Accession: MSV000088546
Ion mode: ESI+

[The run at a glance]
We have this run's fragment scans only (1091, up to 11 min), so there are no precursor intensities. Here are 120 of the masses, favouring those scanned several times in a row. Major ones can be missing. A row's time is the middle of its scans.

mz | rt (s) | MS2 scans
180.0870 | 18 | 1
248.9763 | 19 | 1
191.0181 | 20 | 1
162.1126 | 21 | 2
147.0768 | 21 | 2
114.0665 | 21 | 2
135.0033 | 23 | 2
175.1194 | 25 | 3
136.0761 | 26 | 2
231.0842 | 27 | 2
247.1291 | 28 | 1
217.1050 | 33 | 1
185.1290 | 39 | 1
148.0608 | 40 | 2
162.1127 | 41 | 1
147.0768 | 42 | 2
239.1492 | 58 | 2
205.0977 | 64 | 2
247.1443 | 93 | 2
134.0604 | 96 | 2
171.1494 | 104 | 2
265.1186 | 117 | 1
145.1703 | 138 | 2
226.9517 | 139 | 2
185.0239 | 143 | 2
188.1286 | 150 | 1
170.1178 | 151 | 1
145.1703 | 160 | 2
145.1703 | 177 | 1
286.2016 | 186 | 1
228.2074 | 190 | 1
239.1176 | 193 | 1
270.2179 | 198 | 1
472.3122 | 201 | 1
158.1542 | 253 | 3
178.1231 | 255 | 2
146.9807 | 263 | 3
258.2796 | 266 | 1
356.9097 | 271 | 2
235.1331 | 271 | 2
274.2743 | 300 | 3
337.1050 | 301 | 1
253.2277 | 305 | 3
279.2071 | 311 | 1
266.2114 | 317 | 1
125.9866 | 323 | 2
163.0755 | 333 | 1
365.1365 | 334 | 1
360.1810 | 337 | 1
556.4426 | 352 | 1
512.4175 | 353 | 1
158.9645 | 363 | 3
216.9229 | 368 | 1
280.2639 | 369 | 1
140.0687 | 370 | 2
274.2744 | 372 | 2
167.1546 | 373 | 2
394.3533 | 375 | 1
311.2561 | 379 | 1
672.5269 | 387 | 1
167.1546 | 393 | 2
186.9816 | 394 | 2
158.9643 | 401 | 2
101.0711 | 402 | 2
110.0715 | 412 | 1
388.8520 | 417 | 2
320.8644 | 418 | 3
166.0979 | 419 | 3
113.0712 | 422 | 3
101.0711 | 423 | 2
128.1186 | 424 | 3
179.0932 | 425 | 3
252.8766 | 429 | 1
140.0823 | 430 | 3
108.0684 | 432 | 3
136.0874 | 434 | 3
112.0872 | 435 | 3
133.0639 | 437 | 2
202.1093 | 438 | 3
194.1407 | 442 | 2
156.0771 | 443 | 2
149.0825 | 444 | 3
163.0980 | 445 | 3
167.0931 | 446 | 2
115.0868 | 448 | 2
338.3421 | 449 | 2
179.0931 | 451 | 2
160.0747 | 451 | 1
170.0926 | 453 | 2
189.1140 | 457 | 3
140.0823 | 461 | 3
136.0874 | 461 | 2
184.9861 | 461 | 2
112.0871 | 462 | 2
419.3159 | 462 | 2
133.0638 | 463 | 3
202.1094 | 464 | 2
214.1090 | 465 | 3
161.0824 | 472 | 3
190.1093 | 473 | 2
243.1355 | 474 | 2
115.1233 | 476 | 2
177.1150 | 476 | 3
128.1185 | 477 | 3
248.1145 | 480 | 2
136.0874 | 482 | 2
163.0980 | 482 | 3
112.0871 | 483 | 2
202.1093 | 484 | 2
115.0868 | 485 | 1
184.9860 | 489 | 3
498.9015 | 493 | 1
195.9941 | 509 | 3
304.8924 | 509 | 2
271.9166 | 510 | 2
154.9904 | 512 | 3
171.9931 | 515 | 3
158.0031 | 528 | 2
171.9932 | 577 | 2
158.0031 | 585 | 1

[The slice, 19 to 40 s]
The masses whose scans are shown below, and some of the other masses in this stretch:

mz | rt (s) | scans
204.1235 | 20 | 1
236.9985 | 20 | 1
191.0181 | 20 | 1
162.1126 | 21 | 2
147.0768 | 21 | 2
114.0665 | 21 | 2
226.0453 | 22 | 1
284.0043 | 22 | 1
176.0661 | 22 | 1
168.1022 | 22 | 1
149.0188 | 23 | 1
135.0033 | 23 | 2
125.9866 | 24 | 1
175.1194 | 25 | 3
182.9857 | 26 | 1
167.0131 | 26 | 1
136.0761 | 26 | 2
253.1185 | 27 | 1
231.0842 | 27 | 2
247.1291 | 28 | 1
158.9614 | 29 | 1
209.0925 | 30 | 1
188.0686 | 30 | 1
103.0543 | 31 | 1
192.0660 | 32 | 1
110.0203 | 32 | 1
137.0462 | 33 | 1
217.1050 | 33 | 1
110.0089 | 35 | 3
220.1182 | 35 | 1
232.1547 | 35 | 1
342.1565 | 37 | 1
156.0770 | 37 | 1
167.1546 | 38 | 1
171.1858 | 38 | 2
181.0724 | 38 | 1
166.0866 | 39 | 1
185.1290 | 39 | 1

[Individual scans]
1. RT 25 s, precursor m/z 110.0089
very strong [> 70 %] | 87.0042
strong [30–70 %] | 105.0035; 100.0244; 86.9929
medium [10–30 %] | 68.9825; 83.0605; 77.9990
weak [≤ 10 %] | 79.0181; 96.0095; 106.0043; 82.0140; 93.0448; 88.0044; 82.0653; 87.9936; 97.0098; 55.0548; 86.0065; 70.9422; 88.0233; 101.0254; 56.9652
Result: Probably not a sample metabolite as such: magnesium adduct ion, MgC3H4NO2+. Confidence 0.94.

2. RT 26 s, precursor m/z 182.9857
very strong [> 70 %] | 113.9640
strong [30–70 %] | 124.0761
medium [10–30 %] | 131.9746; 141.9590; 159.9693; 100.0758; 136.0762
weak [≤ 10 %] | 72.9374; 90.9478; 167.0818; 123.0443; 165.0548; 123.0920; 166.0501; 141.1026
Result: Reads as inorganic or metal-containing ion. Confidence 0.80.

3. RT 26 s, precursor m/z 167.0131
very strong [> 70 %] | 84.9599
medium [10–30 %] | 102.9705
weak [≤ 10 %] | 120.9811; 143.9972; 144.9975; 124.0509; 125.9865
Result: Reads as inorganic or metal-containing ion. Confidence 0.80.

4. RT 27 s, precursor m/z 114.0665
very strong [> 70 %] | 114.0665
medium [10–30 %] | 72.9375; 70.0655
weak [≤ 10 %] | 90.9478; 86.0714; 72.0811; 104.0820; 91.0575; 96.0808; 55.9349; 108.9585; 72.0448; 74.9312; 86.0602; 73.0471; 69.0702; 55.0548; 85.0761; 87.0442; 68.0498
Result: Composition C4H8N3O+; not identified further.

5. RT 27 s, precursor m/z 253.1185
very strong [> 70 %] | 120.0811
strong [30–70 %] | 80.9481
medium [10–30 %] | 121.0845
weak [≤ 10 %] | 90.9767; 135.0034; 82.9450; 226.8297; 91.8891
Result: Likely H-Phe-Ser-OH, NC(Cc1ccccc1)C(=O)NC(CO)C(=O)O or a close isomer (C12H16N2O4, [M+H]+). Confidence 0.73. Likely class: Carboxylic acids and derivatives.
Peaks: 120.0811 C8H10N+

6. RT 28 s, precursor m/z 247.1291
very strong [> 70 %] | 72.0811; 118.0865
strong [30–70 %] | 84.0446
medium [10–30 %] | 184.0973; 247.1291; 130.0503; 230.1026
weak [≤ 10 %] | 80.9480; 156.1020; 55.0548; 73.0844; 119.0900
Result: Likely gamma-glutamylvaline, CC(C)C(NC(=O)CCC(N)C(=O)O)C(=O)O (C10H18N2O5, [M+H]+). Confidence 0.70. Likely class: Carboxylic acids and derivatives.
Ranked candidates for C10H18N2O5 [M+H]+: gamma-glutamylvaline, CC(C)C(NC(=O)CCC(N)C(=O)O)C(=O)O, p=0.70 | 2-amino-5-[[(1S)-1-carboxybutyl]amino]-5-oxopentanoic acid, CCCC(NC(=O)CCC(N)C(=O)O)C(=O)O, p=0.04 | none of these, p=0.26
Peaks: 247.1291 C10H19N2O5+ (precursor) | 230.1026 C10H16NO5+ | 184.0973 C9H14NO3+ | 156.1020 C8H14NO2+ | 130.0503 C5H8NO3+ (*C(=O)CCC(N)C(=O)O) | 118.0865 C5H12NO2+ (*NC(C(=O)O)C(C)C) | 84.0446 C4H6NO+ | 72.0811 C4H10N+ valine immonium

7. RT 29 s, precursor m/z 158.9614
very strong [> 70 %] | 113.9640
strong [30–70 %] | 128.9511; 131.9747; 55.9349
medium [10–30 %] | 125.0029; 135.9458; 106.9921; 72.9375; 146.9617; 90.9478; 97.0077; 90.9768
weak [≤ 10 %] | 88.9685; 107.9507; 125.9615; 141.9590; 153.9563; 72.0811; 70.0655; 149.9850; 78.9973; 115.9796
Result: Reads as salt cluster ion. Confidence 0.80.

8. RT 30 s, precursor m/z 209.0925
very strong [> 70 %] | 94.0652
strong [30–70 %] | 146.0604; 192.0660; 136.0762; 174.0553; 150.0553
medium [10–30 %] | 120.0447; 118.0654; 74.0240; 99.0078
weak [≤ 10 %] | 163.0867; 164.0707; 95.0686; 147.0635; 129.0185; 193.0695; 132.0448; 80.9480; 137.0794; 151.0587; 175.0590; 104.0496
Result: Level 2: Kynurenine | C10H12N2O3 | [M+H]+ | Nc1ccccc1C(=O)CC(N)C(=O)O.
Peaks: 192.0660 C10H10NO3+ | 174.0553 C10H8NO2+ | 164.0707 C9H10NO2+ | 163.0867 C9H11N2O+ | 150.0553 C8H8NO2+ | 146.0604 C9H8NO+ | 136.0762 C8H10NO+ (*CC(=O)c1ccccc1N) | 132.0448 C8H6NO+ | 120.0447 C7H6NO+ (*C(=O)c1ccccc1N) | 118.0654 C8H8N+ | 104.0496 C7H6N+ | 99.0078 C4H3O3+ | 94.0652 C6H8N+ (*c1ccccc1N) | 74.0240 C2H4NO2+

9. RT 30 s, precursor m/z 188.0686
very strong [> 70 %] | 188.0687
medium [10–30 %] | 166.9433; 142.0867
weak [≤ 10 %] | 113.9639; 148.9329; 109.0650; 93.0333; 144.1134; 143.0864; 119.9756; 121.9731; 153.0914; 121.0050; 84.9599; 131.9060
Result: Tentative composition C9H11NNaO2+. This ion alone may not settle the call.

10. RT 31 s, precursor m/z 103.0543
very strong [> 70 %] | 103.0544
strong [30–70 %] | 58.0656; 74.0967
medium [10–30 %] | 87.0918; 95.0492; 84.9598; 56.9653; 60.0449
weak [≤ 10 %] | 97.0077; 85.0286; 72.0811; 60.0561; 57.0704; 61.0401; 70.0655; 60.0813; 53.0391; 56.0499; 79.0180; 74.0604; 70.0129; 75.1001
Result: Composition C8H7+; not identified further. Possibly formed in the source.

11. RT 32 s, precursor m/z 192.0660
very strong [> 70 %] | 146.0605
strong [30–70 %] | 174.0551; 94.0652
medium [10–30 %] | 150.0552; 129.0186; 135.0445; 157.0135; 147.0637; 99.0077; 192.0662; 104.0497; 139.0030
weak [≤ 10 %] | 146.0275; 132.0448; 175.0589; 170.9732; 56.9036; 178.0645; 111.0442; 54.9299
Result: Comes out with scan 8, and together they fit one molecule, C10H12N2O3, as [M+H]+ there and [M+H-NH3]+ here. The ion is then C10H10NO3+.
Peaks: 192.0662 C10H10NO3+ (precursor) | 174.0551 C10H8NO2+ | 150.0552 C8H8NO2+ | 146.0605 C9H8NO+ | 135.0445 C8H7O2+ | 132.0448 C8H6NO+ | 111.0442 C6H7O2+ | 104.0497 C7H6N+ | 99.0077 C4H3O3+ | 94.0652 C6H8N+

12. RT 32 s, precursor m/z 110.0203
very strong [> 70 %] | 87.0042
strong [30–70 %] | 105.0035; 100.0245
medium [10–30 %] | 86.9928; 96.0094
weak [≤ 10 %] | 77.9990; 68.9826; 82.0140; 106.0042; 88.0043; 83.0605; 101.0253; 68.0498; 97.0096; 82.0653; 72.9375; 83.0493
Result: Reads as inorganic or metal-containing ion. Confidence 0.65.

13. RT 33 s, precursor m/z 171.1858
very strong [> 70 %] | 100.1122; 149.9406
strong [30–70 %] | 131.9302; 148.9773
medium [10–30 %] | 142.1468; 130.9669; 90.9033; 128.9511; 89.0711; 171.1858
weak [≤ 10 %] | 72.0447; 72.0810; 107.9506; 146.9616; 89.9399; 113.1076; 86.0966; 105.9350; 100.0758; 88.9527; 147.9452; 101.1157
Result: Ion C10H23N2+, likely [M+H]+ of C10H22N2; structure open. Much of the strong signal is not assigned to this ion.

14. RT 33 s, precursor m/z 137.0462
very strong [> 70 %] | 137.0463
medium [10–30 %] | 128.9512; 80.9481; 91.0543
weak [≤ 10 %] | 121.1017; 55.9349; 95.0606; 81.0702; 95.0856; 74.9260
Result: Composition C5H5N4O+; not identified further. This scan alone may not settle the call.

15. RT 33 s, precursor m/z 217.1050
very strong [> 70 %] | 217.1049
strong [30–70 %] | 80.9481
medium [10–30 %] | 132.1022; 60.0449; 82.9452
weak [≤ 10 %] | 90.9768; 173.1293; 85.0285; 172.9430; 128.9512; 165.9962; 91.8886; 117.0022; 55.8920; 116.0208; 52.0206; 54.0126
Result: Tentative composition C8H18NaO5+.

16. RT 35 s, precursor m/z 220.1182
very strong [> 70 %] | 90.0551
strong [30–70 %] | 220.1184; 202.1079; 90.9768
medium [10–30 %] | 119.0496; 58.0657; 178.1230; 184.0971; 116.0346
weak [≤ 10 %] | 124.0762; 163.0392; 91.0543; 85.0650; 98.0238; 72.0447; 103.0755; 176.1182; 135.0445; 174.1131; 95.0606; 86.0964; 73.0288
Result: Likely pantothenic acid, CC(C)(CO)C(O)C(=O)NCCC(=O)O (C9H17NO5, [M+H]+). Confidence 0.85.
Ranked candidates for C9H17NO5 [M+H]+: pantothenic acid, CC(C)(CO)C(O)C(=O)NCCC(=O)O, p=0.85 | none of these, p=0.15
Peaks: 220.1184 C9H18NO5+ (precursor) | 202.1079 C9H16NO4+ | 184.0971 C9H14NO3+ | 174.1131 C8H16NO3+ | 135.0445 C8H7O2+ | 124.0762 C7H10NO+ | 119.0496 C8H7O+ | 116.0346 C4H6NO3+ (*C(=O)NCCC(=O)O) | 103.0755 C5H11O2+ (*C(O)C(C)(C)CO) | 98.0238 C4H4NO2+ | 91.0543 C7H7+ | 90.0551 C3H8NO2+ | 86.0964 C5H12N+ | 85.0650 C5H9O+ | 72.0447 C3H6NO+ | 58.0657 C3H8N+

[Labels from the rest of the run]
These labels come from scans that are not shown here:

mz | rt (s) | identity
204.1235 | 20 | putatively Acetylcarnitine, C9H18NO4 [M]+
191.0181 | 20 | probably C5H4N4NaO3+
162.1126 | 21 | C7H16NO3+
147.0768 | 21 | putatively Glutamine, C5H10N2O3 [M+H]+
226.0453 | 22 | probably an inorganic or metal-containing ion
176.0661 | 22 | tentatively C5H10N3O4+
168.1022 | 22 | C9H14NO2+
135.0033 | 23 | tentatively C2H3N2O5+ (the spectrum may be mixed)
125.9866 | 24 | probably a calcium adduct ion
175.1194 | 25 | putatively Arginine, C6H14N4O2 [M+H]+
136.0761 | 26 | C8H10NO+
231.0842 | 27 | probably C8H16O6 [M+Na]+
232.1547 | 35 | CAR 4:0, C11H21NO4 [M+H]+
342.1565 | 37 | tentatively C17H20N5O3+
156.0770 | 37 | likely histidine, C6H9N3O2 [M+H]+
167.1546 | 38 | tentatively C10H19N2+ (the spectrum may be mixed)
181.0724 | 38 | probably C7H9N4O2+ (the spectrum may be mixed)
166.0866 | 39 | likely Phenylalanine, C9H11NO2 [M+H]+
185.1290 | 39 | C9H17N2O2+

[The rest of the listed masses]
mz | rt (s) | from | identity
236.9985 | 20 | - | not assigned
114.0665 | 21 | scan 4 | probably C4H8N3O+
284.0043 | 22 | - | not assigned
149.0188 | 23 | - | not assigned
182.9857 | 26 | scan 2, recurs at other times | probably an inorganic or metal-containing ion (perhaps background, or a peak's tail)
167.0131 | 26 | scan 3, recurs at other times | probably an inorganic or metal-containing ion (perhaps background, or a peak's tail)
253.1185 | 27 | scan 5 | likely H-Phe-Ser-OH or an isomer, C12H16N2O4 [M+H]+
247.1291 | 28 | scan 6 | likely gamma-glutamylvaline, C10H18N2O5 [M+H]+
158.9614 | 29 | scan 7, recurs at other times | probably a salt cluster ion (perhaps background, or a peak's tail)
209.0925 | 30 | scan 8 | putatively Kynurenine, C10H12N2O3 [M+H]+
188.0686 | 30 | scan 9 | tentatively C9H11NNaO2+
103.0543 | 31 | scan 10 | probably C8H7+
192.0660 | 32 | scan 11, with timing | probably [M+H-NH3]+ of the molecule that gives 209.0925 (putatively Kynurenine)
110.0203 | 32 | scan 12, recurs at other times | probably an inorganic or metal-containing ion (perhaps background, or a peak's tail)
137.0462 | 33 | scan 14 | probably C5H5N4O+
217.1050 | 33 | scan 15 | tentatively C8H18NaO5+
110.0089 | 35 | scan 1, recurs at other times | probably a magnesium adduct ion (perhaps background, or a peak's tail)
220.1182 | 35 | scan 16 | likely pantothenic acid, C9H17NO5 [M+H]+
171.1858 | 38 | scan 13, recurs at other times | probably C10H22N2 [M+H]+ (the spectrum may be mixed) (perhaps background, or a peak's tail)

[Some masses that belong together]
- At 30 s, 2 masses probably come from one molecule, putatively Kynurenine (C10H12N2O3): 209.0925 [M+H]+ and 192.0660 [M+H-NH3]+.